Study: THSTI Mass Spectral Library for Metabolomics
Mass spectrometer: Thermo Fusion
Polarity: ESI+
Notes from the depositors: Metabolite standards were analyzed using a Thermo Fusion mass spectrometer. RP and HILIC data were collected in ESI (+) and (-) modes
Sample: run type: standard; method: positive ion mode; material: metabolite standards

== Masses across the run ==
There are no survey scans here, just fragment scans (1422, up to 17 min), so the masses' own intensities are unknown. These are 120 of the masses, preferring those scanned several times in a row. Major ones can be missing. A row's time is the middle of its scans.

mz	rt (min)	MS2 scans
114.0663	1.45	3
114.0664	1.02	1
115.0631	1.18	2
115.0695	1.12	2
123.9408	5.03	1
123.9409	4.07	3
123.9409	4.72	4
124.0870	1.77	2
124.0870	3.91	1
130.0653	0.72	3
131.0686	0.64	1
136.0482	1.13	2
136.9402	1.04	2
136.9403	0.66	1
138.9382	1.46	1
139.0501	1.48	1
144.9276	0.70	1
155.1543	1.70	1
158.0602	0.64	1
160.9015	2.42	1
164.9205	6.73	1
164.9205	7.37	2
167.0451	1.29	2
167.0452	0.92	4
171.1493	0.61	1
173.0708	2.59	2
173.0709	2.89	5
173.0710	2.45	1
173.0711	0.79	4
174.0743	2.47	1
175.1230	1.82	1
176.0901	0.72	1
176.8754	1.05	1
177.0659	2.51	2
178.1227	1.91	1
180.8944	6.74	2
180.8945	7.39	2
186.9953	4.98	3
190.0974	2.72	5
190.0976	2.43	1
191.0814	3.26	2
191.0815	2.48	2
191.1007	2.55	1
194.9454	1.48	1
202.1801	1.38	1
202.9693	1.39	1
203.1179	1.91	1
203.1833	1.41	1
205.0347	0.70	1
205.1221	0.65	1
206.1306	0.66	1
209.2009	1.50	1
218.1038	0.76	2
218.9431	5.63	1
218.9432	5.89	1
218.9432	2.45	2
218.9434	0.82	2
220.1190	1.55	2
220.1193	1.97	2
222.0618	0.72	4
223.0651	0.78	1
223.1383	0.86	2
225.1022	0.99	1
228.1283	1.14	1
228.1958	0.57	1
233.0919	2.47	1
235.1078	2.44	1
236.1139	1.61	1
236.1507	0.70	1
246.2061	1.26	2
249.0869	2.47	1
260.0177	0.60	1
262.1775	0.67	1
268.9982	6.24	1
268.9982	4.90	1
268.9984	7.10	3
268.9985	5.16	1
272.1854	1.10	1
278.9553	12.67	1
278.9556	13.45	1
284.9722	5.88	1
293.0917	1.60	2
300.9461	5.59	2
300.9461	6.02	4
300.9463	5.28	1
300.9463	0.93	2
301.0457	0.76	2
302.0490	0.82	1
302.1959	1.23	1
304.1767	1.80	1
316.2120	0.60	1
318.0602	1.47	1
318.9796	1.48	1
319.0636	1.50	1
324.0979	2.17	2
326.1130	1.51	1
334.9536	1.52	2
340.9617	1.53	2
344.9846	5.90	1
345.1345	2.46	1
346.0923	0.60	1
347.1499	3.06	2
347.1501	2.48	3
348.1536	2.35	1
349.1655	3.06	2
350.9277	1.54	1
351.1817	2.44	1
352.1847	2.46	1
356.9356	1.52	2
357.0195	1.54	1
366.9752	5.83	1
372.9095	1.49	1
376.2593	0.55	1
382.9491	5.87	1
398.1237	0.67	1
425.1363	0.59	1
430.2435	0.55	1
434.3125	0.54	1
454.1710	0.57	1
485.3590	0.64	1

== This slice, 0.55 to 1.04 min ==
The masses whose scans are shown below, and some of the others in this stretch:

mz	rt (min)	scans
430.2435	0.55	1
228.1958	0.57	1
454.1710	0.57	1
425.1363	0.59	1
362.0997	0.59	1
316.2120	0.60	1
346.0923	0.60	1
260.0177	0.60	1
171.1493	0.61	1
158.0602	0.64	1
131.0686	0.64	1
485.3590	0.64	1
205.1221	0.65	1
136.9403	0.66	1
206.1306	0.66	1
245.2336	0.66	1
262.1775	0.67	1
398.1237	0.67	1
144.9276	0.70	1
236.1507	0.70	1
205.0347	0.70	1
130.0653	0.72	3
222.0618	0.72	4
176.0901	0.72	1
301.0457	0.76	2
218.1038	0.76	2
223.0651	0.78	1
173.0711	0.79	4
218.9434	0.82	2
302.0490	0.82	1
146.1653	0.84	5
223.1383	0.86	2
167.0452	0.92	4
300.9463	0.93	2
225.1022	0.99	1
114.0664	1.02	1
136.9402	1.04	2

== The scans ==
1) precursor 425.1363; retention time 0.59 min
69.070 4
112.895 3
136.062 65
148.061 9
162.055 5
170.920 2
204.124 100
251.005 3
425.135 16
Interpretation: Tentative composition C22H26KO6+. This ion alone may not settle the call. Some main peaks are unassigned, so the spectrum may be mixed.

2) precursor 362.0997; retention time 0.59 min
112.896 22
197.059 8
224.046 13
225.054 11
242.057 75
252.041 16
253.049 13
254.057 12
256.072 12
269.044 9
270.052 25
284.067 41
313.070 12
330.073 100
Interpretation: Losses from the precursor: CH4O to 330.073. Formula candidates: C19H17NNaO5+ 0.19; C14H21NO8P+ 0.11.

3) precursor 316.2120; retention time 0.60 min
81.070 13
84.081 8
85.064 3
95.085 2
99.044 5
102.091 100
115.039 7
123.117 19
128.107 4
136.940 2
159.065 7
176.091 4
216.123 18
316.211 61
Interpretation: C16H30NO5+; most likely C16H29NO5 as [M+H]+. No structure assigned. Confidence 0.88.
Chance of each structure for C16H29NO5 [M+H]+: COC(=O)CCC(=O)OCCN1C(C)(C)CC(O)CC1(C)C: 11%; CC1(C)CC(OC(=O)CCCC(=O)O)CC(C)(C)N1CCO (in silico): 3%; COC(=O)CCC(=O)OC1CC(C)(C)N(CCO)C(C)(C)C1 (in silico): 3%; not listed: 83%
Peak assignments: 81.070 = C6H9+; 84.081 = C5H10N+; 99.044 = C5H7O2+; 102.091 = C5H12NO+; 115.039 = C5H7O3+; 123.117 = C9H15+ (C7H15NO5 lost); 159.065 = C7H11O4+ (C9H19NO lost); 176.091 = C7H14NO4+ (C9H16O lost); 216.123 = C10H18NO4+ (C6H12O lost); 316.211 = C16H30NO5+ precursor

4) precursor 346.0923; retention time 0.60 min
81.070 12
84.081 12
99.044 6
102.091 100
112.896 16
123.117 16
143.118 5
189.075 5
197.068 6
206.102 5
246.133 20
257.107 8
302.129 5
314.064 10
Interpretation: Fragments with one fitting formula: 143.118 C7H15N2O+, 123.117 C9H15+, 102.091 C5H12NO+, 99.044 C5H7O2+, 84.081 C5H10N+, 81.070 C6H9+. Formula candidates: C12H21NNaO7S+ 0.18.

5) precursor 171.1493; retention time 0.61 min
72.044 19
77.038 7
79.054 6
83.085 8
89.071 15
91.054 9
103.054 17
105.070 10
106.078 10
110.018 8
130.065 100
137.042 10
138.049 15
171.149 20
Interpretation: Ion formula C9H19N2O+; adduct and structure open. A better scan would help confirm this. Some main peaks are unassigned, so the spectrum may be mixed.

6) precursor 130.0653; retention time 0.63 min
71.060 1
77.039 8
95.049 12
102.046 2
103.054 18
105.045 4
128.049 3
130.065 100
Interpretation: C9H7N, seen as [M+H]+. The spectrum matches Quinoline, c1ccc2ncccc2c1 (MSI level 2). Alternative with the same formula: Isoquinoline (c1ccc2cnccc2c1).
Peak assignments: 77.039 = C6H5+ (C3H3N lost); 103.054 = C8H7+ (HCN lost); 130.065 = C9H8N+ precursor

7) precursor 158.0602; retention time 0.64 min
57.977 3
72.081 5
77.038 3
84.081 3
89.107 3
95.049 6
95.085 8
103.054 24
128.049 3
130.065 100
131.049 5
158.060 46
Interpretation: Ion formula C10H8NO+; adduct and structure open. Confidence 1.00.
Peak assignments: 103.054 = C8H7+ (C2HNO lost); 130.065 = C9H8N+ (CO lost); 131.049 = C9H7O+ (HCN lost); 158.060 = C10H8NO+ precursor

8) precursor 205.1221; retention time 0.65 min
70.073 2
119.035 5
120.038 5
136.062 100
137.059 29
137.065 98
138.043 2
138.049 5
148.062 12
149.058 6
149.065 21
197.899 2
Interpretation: Losses from the precursor: C5H8 to 137.059.

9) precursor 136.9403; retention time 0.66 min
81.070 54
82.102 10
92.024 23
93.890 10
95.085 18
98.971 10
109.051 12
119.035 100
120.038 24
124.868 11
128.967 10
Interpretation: Unassigned.

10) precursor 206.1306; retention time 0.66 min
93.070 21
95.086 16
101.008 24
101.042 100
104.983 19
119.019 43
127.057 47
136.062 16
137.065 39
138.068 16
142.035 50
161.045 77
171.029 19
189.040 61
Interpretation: Fragments with one fitting formula: 95.086 C7H11+, 93.070 C7H9+.

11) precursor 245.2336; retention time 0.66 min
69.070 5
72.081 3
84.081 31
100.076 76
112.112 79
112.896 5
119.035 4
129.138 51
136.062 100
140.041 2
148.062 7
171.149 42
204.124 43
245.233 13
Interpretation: [M+H]+ of C12H28N4O, probably N1-acetylspermine, CC(=O)NCCCNCCCCNCCCN. Confidence 0.88. Class: Carboxylic acids and derivatives.
Chance of each structure for C12H28N4O [M+H]+: N1-acetylspermine, CC(=O)NCCCNCCCCNCCCN: 88%; not listed: 12%
Peak assignments: 69.070 = C5H9+ (C7H20N4O lost); 84.081 = C5H10N+ (C7H19N3O lost); 100.076 = C5H10NO+ (piece *CCCNC(C)=O); 112.112 = C7H14N+ (C5H15N3O lost); 129.138 = C7H17N2+ (piece *CCCCNCCCN); 171.149 = C9H19N2O+ (piece *CCCCNCCCNC(C)=O); 245.233 = C12H29N4O+ precursor

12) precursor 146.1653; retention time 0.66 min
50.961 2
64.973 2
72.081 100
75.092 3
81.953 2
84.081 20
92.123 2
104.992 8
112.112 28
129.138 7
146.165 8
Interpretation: Putatively spermidine (C7H19N3, [M+H]+): C(N)CCCNCCCN.
Peak assignments: 72.081 = C4H10N+ (piece *CCCCN); 75.092 = C3H11N2+ (C4H9N lost); 129.138 = C7H17N2+ (NH3 lost); 146.165 = C7H20N3+ precursor

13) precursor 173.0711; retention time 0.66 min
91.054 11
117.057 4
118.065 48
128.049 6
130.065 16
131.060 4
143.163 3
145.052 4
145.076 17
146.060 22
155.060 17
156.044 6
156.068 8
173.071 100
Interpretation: C10H9N2O+; most likely C10H8N2O as [M+H]+. No structure assigned. Confidence 0.91.
Peak assignments: 91.054 = C7H7+ (C3H2N2O lost); 118.065 = C8H8N+ (C2HNO lost); 128.049 = C9H6N+ (CH3NO lost); 130.065 = C9H8N+ (HNCO lost); 131.060 = C8H7N2+ (C2H2O lost); 145.076 = C9H9N2+ (CO lost); 146.060 = C9H8NO+ (HCN lost); 155.060 = C10H7N2+ (H2O lost); 156.044 = C10H6NO+ (NH3 lost); 156.068 = C10H8N2+•; 173.071 = C10H9N2O+ precursor

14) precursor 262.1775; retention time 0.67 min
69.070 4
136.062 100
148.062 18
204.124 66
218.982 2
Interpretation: Fragments with one fitting formula: 148.062 C6H6N5+, 136.062 C5H6N5+. Formula candidates: C12H20N7+ 0.43.

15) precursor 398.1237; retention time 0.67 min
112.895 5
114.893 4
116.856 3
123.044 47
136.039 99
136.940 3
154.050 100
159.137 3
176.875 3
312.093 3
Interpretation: C21H20NO7+; most likely C21H19NO7 as [M+H]+. No structure assigned. Confidence 0.76.
Chance of each structure for C21H19NO7 [M+H]+: O=C(O)c1cc(N(Cc2cc(O)ccc2O)Cc2cc(O)ccc2O)ccc1O: 18%; O=C(O)c1cc(N(Cc2cc(O)ccc2O)Cc2c(O)cccc2O)ccc1O (in silico): 14%; not listed: 68%
Peak assignments: 123.044 = C7H7O2+; 136.039 = C7H6NO2+; 154.050 = C7H8NO3+

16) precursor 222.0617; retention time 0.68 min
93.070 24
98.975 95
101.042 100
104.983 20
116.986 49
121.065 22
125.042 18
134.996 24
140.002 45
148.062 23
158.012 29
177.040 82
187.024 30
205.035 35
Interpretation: Probably not a sample metabolite as such: calcium adduct ion, CaC2H15N4O4Na+. Confidence 0.51.

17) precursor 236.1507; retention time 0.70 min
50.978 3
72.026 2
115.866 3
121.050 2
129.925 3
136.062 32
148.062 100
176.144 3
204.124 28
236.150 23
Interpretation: C11H18N5O+; most likely C11H17N5O as [M+H]+. No structure assigned. Confidence 0.93.
Chance of each structure for C11H17N5O [M+H]+: 2-methyl-5-(7H-purin-6-ylamino)pentan-1-ol, CC(CO)CCCNc1nc[nH]c2ncnc1-2 (in silico): 20%; not listed: 80%
Peak assignments: 136.062 = C5H6N5+ (C6H12O lost); 148.062 = C6H6N5+ (C5H12O lost); 204.124 = C10H14N5+ (CH4O lost); 236.150 = C11H18N5O+ precursor

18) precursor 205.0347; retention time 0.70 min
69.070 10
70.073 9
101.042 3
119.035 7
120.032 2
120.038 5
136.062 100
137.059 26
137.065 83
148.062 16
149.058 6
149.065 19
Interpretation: Fragments with one fitting formula: 119.035 C5H3N4+.

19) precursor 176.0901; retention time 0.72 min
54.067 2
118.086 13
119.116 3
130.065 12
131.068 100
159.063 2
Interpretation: Tentative composition C10H11N2O+. What was isolated is the M+1 isotope of that ion.

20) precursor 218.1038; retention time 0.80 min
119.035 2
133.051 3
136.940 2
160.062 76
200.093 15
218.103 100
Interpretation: C10H12N5O+; most likely C10H11N5O as [M+H]+. No structure assigned. Confidence 0.99.
Chance of each structure for C10H11N5O [M+H]+: 1-(1H-imidazo[2,1-f]purin-7-yl)propan-1-ol, CCC(O)c1cnc2c3[nH]cnc3ncn12: 21%; CC(C)(O)c1cnc2c3[nH]cnc3ncn12 (in silico): 4%; not listed: 75%
Peak assignments: 160.062 = C7H6N5+ (C3H6O lost); 200.093 = C10H10N5+ (H2O lost); 218.103 = C10H12N5O+ precursor

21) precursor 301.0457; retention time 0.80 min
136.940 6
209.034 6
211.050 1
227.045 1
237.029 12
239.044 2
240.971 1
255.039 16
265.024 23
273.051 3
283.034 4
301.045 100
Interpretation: C14H9N2O6+; most likely C14H8N2O6 as [M+H]+. No structure assigned. Confidence 0.97.
Peak assignments: 211.050 = C12H7N2O2+ (C2H2O4 lost); 239.044 = C13H7N2O3+ (CH2O3 lost); 255.039 = C13H7N2O4+ (CH2O2 lost); 273.051 = C13H9N2O5+ (CO lost); 301.045 = C14H9N2O6+ precursor

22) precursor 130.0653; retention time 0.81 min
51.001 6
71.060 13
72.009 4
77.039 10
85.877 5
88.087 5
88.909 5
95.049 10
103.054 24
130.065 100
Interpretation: Ion formula C9H8N+; adduct and structure open. Possibly formed in the source.

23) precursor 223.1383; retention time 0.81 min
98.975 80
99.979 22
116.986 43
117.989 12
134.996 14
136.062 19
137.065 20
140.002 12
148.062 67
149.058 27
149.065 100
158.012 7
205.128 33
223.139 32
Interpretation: Losses from the precursor: H2O to 205.128.

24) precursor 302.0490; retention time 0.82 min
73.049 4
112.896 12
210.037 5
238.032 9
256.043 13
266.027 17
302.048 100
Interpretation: Ion formula C14H9N2O6+; adduct and structure open. What was isolated is the M+1 isotope of that ion.

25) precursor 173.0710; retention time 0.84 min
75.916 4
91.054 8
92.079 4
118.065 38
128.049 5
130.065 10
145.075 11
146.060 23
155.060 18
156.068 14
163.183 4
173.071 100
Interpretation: C10H9N2O+; most likely C10H8N2O as [M+H]+. No structure assigned. Confidence 0.92.
Peak assignments: 91.054 = C7H7+ (C3H2N2O lost); 118.065 = C8H8N+ (C2HNO lost); 128.049 = C9H6N+ (CH3NO lost); 130.065 = C9H8N+ (HNCO lost); 145.075 = C9H9N2+ (CO lost); 146.060 = C9H8NO+ (HCN lost); 155.060 = C10H7N2+ (H2O lost); 156.068 = C10H8N2+•; 173.071 = C10H9N2O+ precursor

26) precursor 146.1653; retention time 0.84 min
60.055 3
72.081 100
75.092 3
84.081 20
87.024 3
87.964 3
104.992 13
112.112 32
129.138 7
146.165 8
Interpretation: Level 2: spermidine | C7H19N3 | [M+H]+ | NCCCCNCCCN.
Peak assignments: 72.081 = C4H10N+ (piece *CCCCN); 75.092 = C3H11N2+ (C4H9N lost); 129.138 = C7H17N2+ (NH3 lost); 146.165 = C7H20N3+ precursor

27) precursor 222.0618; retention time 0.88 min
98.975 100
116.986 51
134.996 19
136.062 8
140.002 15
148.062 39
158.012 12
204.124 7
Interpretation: Tentative composition C8H8N5O3+. Some main peaks are unassigned, so the spectrum may be mixed.

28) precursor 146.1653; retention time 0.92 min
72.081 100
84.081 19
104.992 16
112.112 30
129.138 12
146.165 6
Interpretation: Best structure, with high confidence: spermidine, NCCCCNCCCN (C7H19N3, [M+H]+). Confidence 0.96.
Chance of each structure for C7H19N3 [M+H]+: spermidine, NCCCCNCCCN: 96%; not listed: 4%
Peak assignments: 72.081 = C4H10N+ (piece *CCCCN); 129.138 = C7H17N2+ (NH3 lost); 146.165 = C7H20N3+ precursor

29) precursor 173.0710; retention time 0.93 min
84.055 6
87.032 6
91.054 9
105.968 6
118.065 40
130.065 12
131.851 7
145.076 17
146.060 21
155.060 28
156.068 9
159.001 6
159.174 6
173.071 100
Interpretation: C10H9N2O+; most likely C10H8N2O as [M+H]+. No structure assigned. Confidence 0.88.
Peak assignments: 91.054 = C7H7+ (C3H2N2O lost); 118.065 = C8H8N+ (C2HNO lost); 130.065 = C9H8N+ (HNCO lost); 145.076 = C9H9N2+ (CO lost); 146.060 = C9H8NO+ (HCN lost); 155.060 = C10H7N2+ (H2O lost); 156.068 = C10H8N2+•; 173.071 = C10H9N2O+ precursor

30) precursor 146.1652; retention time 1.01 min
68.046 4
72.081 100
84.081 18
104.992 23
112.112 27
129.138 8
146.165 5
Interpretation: Best structure, with high confidence: spermidine, NCCCCNCCCN (C7H19N3, [M+H]+). Confidence 0.96.
Chance of each structure for C7H19N3 [M+H]+: spermidine, NCCCCNCCCN: 96%; not listed: 4%
Peak assignments: 72.081 = C4H10N+ (piece *CCCCN); 129.138 = C7H17N2+ (NH3 lost); 146.165 = C7H20N3+ precursor

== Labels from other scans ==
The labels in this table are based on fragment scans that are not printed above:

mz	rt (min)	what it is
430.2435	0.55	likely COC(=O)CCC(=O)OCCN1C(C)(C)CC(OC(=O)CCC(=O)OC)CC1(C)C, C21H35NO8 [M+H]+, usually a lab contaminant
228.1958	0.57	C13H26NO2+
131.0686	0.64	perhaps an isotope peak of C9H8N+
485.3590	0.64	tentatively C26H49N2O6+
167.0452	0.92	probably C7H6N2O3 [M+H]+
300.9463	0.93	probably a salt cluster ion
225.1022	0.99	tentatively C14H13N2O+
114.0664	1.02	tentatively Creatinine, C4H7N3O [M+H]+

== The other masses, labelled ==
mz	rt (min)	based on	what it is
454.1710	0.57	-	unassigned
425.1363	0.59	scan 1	tentatively C22H26KO6+ (the spectrum may be mixed)
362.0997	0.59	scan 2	unassigned
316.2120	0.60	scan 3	probably C16H29NO5 [M+H]+
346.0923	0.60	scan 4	unassigned
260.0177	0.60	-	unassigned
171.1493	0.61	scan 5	probably C9H19N2O+ (the spectrum may be mixed)
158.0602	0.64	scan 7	C10H8NO+
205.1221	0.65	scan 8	unassigned
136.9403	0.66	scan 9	unassigned
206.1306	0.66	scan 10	unassigned
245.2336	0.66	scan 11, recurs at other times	likely N1-acetylspermine, C12H28N4O [M+H]+ (perhaps background, or a peak's tail)
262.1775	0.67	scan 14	unassigned
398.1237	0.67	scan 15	probably C21H19NO7 [M+H]+
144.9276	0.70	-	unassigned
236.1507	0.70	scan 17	probably C11H17N5O [M+H]+
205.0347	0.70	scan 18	unassigned
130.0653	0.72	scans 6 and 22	putatively Quinoline or an isomer, C9H7N [M+H]+
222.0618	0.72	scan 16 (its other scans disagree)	probably a calcium adduct ion
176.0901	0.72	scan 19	perhaps an isotope peak of C10H11N2O+
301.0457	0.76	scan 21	probably C14H8N2O6 [M+H]+
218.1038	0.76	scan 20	probably C10H11N5O [M+H]+
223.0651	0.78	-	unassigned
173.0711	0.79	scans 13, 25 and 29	probably C10H8N2O [M+H]+
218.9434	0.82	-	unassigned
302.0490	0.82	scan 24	perhaps an isotope peak of C14H9N2O6+
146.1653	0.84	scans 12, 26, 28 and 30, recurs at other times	putatively spermidine, C7H19N3 [M+H]+ (perhaps background, or a peak's tail)
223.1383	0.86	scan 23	unassigned
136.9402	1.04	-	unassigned